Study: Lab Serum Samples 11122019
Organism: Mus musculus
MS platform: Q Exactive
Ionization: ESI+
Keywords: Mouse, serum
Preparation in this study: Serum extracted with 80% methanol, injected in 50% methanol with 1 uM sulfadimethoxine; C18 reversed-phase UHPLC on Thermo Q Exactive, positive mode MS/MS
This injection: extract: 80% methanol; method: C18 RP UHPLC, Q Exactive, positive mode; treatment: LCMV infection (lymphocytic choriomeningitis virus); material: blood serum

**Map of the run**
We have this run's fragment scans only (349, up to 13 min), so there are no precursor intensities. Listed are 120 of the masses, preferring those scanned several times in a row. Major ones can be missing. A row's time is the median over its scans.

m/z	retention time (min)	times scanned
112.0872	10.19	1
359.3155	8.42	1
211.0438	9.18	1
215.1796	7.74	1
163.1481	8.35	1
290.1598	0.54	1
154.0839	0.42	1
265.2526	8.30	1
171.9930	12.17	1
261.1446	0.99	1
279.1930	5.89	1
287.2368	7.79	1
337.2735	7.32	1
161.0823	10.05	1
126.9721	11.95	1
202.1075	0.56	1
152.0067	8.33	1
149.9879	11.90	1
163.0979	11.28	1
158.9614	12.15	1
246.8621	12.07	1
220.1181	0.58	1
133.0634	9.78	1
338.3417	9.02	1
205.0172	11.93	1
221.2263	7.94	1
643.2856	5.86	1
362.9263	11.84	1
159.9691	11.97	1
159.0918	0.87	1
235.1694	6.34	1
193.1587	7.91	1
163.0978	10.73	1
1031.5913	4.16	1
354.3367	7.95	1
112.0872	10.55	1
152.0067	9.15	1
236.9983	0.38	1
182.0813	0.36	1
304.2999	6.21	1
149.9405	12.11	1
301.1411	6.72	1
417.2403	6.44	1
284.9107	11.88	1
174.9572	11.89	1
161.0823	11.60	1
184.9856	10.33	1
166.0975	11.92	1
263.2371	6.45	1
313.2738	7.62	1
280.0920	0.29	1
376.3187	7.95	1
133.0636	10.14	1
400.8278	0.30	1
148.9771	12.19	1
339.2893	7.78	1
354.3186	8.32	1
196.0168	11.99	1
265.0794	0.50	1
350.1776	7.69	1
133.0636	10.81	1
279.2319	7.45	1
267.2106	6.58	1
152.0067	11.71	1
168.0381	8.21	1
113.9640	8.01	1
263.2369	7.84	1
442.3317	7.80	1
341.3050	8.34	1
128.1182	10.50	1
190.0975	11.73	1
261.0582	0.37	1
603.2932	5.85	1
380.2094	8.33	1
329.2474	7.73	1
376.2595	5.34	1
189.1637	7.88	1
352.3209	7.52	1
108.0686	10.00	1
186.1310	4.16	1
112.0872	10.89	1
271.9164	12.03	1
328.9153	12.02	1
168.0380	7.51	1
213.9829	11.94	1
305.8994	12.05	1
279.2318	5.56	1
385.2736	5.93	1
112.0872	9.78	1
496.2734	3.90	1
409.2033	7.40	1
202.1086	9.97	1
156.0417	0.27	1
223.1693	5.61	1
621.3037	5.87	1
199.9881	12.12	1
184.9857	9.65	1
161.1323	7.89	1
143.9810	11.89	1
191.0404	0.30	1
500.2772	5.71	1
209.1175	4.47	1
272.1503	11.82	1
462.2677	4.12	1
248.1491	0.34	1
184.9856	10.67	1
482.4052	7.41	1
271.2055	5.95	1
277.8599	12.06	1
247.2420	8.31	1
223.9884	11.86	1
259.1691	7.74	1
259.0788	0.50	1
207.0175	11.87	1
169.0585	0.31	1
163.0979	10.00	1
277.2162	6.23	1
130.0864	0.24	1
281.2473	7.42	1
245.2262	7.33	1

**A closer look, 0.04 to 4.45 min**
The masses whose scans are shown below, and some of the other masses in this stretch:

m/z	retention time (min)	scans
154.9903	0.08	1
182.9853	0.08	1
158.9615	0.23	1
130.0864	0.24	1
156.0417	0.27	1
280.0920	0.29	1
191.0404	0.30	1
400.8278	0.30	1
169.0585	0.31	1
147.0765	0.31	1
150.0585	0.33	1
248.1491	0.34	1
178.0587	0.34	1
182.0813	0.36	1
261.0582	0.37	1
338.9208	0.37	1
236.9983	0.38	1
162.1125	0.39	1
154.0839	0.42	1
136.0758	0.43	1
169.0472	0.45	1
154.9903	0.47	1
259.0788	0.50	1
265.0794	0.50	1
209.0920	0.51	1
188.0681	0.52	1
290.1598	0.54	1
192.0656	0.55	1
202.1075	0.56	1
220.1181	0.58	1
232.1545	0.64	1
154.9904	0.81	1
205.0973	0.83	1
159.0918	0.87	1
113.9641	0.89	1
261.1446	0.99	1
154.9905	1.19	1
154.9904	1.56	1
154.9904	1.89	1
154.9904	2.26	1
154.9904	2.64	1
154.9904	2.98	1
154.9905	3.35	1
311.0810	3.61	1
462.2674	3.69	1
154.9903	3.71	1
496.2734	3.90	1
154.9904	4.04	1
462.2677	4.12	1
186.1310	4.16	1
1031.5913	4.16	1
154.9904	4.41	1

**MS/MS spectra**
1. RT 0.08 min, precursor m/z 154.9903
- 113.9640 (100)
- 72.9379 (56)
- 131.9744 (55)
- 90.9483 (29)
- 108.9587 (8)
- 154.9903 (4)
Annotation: Likely inorganic or metal-containing ion. (p = 0.80)

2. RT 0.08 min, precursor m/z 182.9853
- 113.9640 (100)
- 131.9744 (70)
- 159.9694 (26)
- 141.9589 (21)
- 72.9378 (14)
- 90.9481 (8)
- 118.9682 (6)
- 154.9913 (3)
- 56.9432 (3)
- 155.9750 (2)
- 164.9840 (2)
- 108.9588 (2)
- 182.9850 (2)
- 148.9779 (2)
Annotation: Likely inorganic or metal-containing ion. (p = 0.80)

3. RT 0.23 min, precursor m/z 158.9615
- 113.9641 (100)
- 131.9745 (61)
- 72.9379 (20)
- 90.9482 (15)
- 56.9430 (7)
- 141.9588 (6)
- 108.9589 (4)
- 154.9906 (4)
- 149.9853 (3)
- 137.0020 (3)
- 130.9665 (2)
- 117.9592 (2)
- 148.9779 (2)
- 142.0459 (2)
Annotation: Likely salt cluster ion. (p = 0.80)

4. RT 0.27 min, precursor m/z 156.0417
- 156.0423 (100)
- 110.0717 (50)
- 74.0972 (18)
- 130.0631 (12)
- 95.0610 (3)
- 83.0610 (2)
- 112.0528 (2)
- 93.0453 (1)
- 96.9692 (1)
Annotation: No confident match or formula.

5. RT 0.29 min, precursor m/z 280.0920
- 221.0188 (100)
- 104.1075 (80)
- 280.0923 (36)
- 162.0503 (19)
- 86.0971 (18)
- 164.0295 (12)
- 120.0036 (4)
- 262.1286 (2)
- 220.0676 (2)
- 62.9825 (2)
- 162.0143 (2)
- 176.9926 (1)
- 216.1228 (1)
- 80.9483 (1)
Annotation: [M+Na]+ of C8H20NO6P, probably Glycero-3-phosphocholine, C[N+](C)(C)CCOP(=O)([O-])OCC(O)CO. (p = 0.85). Likely class: Glycerophospholipids.
Assigned peaks:
86.0971 C5H12N+
104.1075 C5H14NO+ choline
221.0188 C5H11NaO6P+ (C3H9N lost)
280.0923 precursor
Possible structures for C8H20NO6P [M+Na]+ (probability):
Glycero-3-phosphocholine, C[N+](C)(C)CCOP(=O)([O-])OCC(O)CO: 85%
beta-glycerylphosphocholine, C[N+](C)(C)CCOP(=O)([O-])OC(CO)CO: 3%
other: 12%

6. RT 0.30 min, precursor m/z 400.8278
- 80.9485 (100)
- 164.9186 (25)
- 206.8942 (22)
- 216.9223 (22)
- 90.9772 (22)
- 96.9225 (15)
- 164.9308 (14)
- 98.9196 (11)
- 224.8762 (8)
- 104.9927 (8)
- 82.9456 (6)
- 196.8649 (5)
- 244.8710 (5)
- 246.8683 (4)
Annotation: Likely inorganic or metal-containing ion. (p = 0.80)

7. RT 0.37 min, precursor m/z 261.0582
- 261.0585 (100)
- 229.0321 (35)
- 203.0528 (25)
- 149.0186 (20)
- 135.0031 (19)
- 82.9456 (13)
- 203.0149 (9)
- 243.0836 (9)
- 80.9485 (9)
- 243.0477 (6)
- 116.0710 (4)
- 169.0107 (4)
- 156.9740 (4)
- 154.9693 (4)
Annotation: C8H14NaO8+; most likely C8H14O8 as [M+Na]+. No structure assigned.

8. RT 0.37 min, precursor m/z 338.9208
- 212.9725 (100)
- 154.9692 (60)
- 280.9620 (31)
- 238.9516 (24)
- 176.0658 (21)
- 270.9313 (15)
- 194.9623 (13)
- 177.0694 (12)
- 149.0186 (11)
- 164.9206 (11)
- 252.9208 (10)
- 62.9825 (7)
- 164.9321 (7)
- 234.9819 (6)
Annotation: Likely inorganic or metal-containing ion. (p = 0.80)

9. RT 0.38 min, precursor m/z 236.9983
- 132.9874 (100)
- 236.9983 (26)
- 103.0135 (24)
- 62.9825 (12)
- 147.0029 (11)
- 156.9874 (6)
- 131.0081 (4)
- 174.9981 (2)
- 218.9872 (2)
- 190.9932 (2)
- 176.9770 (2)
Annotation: Likely inorganic or metal-containing ion. A better scan would help confirm this. (p = 0.78)

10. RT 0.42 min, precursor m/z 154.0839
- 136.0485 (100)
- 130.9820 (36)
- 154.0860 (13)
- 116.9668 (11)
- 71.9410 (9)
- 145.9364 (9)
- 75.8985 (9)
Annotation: Composition C6H13NNaO2+; not identified further. This ion alone may not settle the call.

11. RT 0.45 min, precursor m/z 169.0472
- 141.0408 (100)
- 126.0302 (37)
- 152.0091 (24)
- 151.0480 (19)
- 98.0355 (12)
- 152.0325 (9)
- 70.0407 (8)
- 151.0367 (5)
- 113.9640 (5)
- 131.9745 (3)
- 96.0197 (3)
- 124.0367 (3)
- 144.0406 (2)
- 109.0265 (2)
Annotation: By mass alone: 98.0355 C3H4N3O+, 70.0407 C2H4N3+.

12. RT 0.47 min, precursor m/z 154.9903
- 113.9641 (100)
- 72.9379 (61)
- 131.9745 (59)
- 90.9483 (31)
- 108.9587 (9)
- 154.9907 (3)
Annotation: Likely inorganic or metal-containing ion. (p = 0.80)

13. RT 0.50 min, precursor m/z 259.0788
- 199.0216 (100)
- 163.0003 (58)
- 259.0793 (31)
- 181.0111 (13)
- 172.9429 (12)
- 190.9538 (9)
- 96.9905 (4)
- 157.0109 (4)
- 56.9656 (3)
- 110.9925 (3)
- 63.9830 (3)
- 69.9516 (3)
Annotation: C9H16NaO7+; most likely C9H16O7 as [M+Na]+. No structure assigned. (p = 0.90). Likely class: Organooxygen compounds. A better scan would help confirm this.
Assigned peaks:
96.9905 C2H2NaO3+
199.0216 C6H8NaO6+ (C3H8O lost)
259.0793 precursor

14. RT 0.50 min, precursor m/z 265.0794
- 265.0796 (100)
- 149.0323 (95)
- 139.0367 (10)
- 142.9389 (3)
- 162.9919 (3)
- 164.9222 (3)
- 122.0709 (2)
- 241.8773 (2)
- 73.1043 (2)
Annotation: [M+Na]+ of C10H14N2O5, probably Thymidine, Cc1cn(C2CC(O)C(CO)O2)c(=O)[nH]c1=O. (p = 0.76).
Assigned peaks:
139.0367 C5H8NaO3+
149.0323 C5H6N2NaO2+
265.0796 precursor
Possible structures for C10H14N2O5 [M+Na]+ (probability):
Thymidine, Cc1cn(C2CC(O)C(CO)O2)c(=O)[nH]c1=O: 76%
other: 24%

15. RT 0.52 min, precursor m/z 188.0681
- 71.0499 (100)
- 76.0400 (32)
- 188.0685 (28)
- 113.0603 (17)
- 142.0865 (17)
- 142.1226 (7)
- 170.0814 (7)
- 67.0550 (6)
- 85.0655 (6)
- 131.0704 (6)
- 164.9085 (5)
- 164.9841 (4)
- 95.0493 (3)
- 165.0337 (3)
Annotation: By mass alone: 131.0704 C6H11O3+, 113.0603 C6H9O2+, 85.0655 C5H9O+, 76.0400 C2H6NO2+, 71.0499 C4H7O+, 67.0550 C5H7+.

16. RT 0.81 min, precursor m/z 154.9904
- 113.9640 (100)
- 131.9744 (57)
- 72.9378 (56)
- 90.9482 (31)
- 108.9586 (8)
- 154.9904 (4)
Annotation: Likely inorganic or metal-containing ion. (p = 0.80)

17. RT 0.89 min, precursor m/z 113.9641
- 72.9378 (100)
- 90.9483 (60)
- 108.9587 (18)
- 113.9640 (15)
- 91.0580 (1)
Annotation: Probably not a sample metabolite as such: iron adduct ion, FeC2H4NO+. (p = 0.97)

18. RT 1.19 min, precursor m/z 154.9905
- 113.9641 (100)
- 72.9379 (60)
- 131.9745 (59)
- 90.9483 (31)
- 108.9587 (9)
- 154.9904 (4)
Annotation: Likely inorganic or metal-containing ion. (p = 0.80)

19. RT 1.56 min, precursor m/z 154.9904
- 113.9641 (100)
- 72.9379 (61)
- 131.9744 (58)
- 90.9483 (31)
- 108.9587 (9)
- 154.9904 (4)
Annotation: Likely inorganic or metal-containing ion. (p = 0.80)

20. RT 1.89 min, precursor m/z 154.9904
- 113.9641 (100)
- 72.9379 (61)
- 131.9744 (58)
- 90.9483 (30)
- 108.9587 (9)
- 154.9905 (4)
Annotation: Likely inorganic or metal-containing ion. (p = 0.80)

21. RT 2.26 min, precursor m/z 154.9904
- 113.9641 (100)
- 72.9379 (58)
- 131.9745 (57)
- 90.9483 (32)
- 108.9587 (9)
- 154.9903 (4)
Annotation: Likely inorganic or metal-containing ion. (p = 0.80)

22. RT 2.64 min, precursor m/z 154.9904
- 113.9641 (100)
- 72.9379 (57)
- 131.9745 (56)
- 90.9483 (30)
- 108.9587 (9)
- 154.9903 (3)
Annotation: Likely inorganic or metal-containing ion. (p = 0.80)

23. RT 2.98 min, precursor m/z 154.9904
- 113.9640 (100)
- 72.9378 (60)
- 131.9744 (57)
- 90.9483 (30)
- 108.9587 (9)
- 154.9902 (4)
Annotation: Likely inorganic or metal-containing ion. (p = 0.80)

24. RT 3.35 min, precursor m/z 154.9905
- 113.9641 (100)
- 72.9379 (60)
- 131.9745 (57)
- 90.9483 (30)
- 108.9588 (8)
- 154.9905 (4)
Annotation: Likely inorganic or metal-containing ion. (p = 0.80)

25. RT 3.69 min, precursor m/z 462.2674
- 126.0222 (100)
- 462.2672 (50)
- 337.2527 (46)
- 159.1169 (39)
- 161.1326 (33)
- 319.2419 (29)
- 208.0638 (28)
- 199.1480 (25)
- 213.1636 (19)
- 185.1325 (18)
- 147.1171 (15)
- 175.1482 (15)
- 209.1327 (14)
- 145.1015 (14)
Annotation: Best ion formula, uncertain: C26H40NO4S+. (p = 0.64).
Assigned peaks:
126.0222 C2H8NO3S+
145.1015 C11H13+
147.1171 C11H15+
159.1169 C12H15+
161.1326 C12H17+
175.1482 C13H19+
185.1325 C14H17+
199.1480 C15H19+
208.0638 C7H14NO4S+
209.1327 C16H17+
213.1636 C16H21+
337.2527 C24H33O+
462.2672 precursor

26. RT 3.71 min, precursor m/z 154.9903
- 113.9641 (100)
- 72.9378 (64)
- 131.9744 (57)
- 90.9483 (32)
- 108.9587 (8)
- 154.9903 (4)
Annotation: Likely inorganic or metal-containing ion. (p = 0.80)

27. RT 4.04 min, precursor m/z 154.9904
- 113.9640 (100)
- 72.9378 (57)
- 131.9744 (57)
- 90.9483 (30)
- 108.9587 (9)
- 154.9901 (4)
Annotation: Likely inorganic or metal-containing ion. (p = 0.80)

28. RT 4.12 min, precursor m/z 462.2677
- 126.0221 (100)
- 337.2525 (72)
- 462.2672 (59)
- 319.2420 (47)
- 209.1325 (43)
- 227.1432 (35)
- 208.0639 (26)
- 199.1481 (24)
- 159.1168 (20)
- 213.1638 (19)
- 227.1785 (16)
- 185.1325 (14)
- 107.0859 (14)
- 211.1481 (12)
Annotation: Best ion formula, uncertain: C26H40NO4S+. May be an in-source fragment. (p = 0.64).
Assigned peaks:
107.0859 C8H11+
126.0221 C2H8NO3S+
159.1168 C12H15+
185.1325 C14H17+
199.1481 C15H19+
208.0639 C7H14NO4S+
209.1325 C16H17+
211.1481 C16H19+
213.1638 C16H21+
227.1432 C16H19O+
462.2672 precursor

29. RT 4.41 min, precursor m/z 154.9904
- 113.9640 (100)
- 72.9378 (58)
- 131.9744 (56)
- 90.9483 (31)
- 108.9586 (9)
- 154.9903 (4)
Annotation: Likely inorganic or metal-containing ion. (p = 0.80)

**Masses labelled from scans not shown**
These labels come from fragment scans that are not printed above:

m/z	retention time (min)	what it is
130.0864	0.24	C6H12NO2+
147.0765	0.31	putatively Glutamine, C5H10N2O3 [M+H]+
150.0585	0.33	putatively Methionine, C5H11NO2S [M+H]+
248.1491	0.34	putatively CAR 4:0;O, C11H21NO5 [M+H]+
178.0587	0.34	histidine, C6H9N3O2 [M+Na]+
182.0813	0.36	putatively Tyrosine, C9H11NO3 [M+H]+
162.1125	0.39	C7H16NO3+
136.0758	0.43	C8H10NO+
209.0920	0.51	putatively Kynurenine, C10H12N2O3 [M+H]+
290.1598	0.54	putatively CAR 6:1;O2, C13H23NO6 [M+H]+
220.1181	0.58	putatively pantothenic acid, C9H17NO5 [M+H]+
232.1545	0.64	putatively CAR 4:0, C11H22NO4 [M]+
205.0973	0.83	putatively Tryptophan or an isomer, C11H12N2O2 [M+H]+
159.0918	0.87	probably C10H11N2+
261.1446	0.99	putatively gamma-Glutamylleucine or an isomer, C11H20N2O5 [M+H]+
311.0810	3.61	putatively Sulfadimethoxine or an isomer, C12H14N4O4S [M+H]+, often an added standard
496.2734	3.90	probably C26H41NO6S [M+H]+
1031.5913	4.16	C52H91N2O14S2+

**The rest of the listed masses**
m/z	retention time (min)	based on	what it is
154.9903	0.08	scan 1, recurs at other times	probably an inorganic or metal-containing ion (perhaps background, or a peak's tail)
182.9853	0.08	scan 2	probably an inorganic or metal-containing ion
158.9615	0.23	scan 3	probably a salt cluster ion
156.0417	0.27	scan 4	unlabelled
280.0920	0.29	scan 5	likely Glycero-3-phosphocholine, C8H20NO6P [M+Na]+
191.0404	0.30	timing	probably [M+2Na-H]+ of the molecule that gives 147.0765 (putatively Glutamine)
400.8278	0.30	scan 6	probably an inorganic or metal-containing ion
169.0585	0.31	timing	probably [M+Na]+ of the molecule that gives 147.0765 (putatively Glutamine)
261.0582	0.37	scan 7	probably C8H14O8 [M+Na]+
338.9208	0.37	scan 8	probably an inorganic or metal-containing ion
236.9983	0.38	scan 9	probably an inorganic or metal-containing ion
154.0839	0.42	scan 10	probably C6H13NNaO2+
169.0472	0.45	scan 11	unlabelled
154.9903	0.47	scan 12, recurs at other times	probably an inorganic or metal-containing ion (perhaps background, or a peak's tail)
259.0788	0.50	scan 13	probably C9H16O7 [M+Na]+
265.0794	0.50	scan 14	likely Thymidine, C10H14N2O5 [M+Na]+
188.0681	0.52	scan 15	unlabelled
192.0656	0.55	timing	probably [M+H-NH3]+ of the molecule that gives 209.0920 (putatively Kynurenine)
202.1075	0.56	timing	probably [M+H-H2O]+ of the molecule that gives 220.1181 (putatively pantothenic acid)
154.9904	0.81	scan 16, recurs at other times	probably an inorganic or metal-containing ion (perhaps background, or a peak's tail)
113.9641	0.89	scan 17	probably an iron adduct ion
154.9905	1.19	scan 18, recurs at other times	probably an inorganic or metal-containing ion (perhaps background, or a peak's tail)
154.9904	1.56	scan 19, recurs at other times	probably an inorganic or metal-containing ion (perhaps background, or a peak's tail)
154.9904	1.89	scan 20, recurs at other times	probably an inorganic or metal-containing ion (perhaps background, or a peak's tail)
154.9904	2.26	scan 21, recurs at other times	probably an inorganic or metal-containing ion (perhaps background, or a peak's tail)
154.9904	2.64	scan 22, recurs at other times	probably an inorganic or metal-containing ion (perhaps background, or a peak's tail)
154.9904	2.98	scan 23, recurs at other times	probably an inorganic or metal-containing ion (perhaps background, or a peak's tail)
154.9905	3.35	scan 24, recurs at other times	probably an inorganic or metal-containing ion (perhaps background, or a peak's tail)
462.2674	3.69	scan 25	tentatively C26H40NO4S+
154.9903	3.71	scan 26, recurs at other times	probably an inorganic or metal-containing ion (perhaps background, or a peak's tail)
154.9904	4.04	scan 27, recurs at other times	probably an inorganic or metal-containing ion (perhaps background, or a peak's tail)
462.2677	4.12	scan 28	tentatively C26H40NO4S+
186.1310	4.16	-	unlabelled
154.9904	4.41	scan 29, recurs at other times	probably an inorganic or metal-containing ion (perhaps background, or a peak's tail)

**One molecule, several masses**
- At 0.31 min, 3 masses probably come from one molecule, putatively Glutamine (C5H10N2O3): 147.0765 [M+H]+, 169.0585 [M+Na]+ and 191.0404 [M+2Na-H]+.
- At 0.51 min, 2 masses probably come from one molecule, putatively Kynurenine (C10H12N2O3): 209.0920 [M+H]+ and 192.0656 [M+H-NH3]+.
- At 0.58 min, 2 masses probably come from one molecule, putatively pantothenic acid (C9H17NO5): 220.1181 [M+H]+ and 202.1075 [M+H-H2O]+.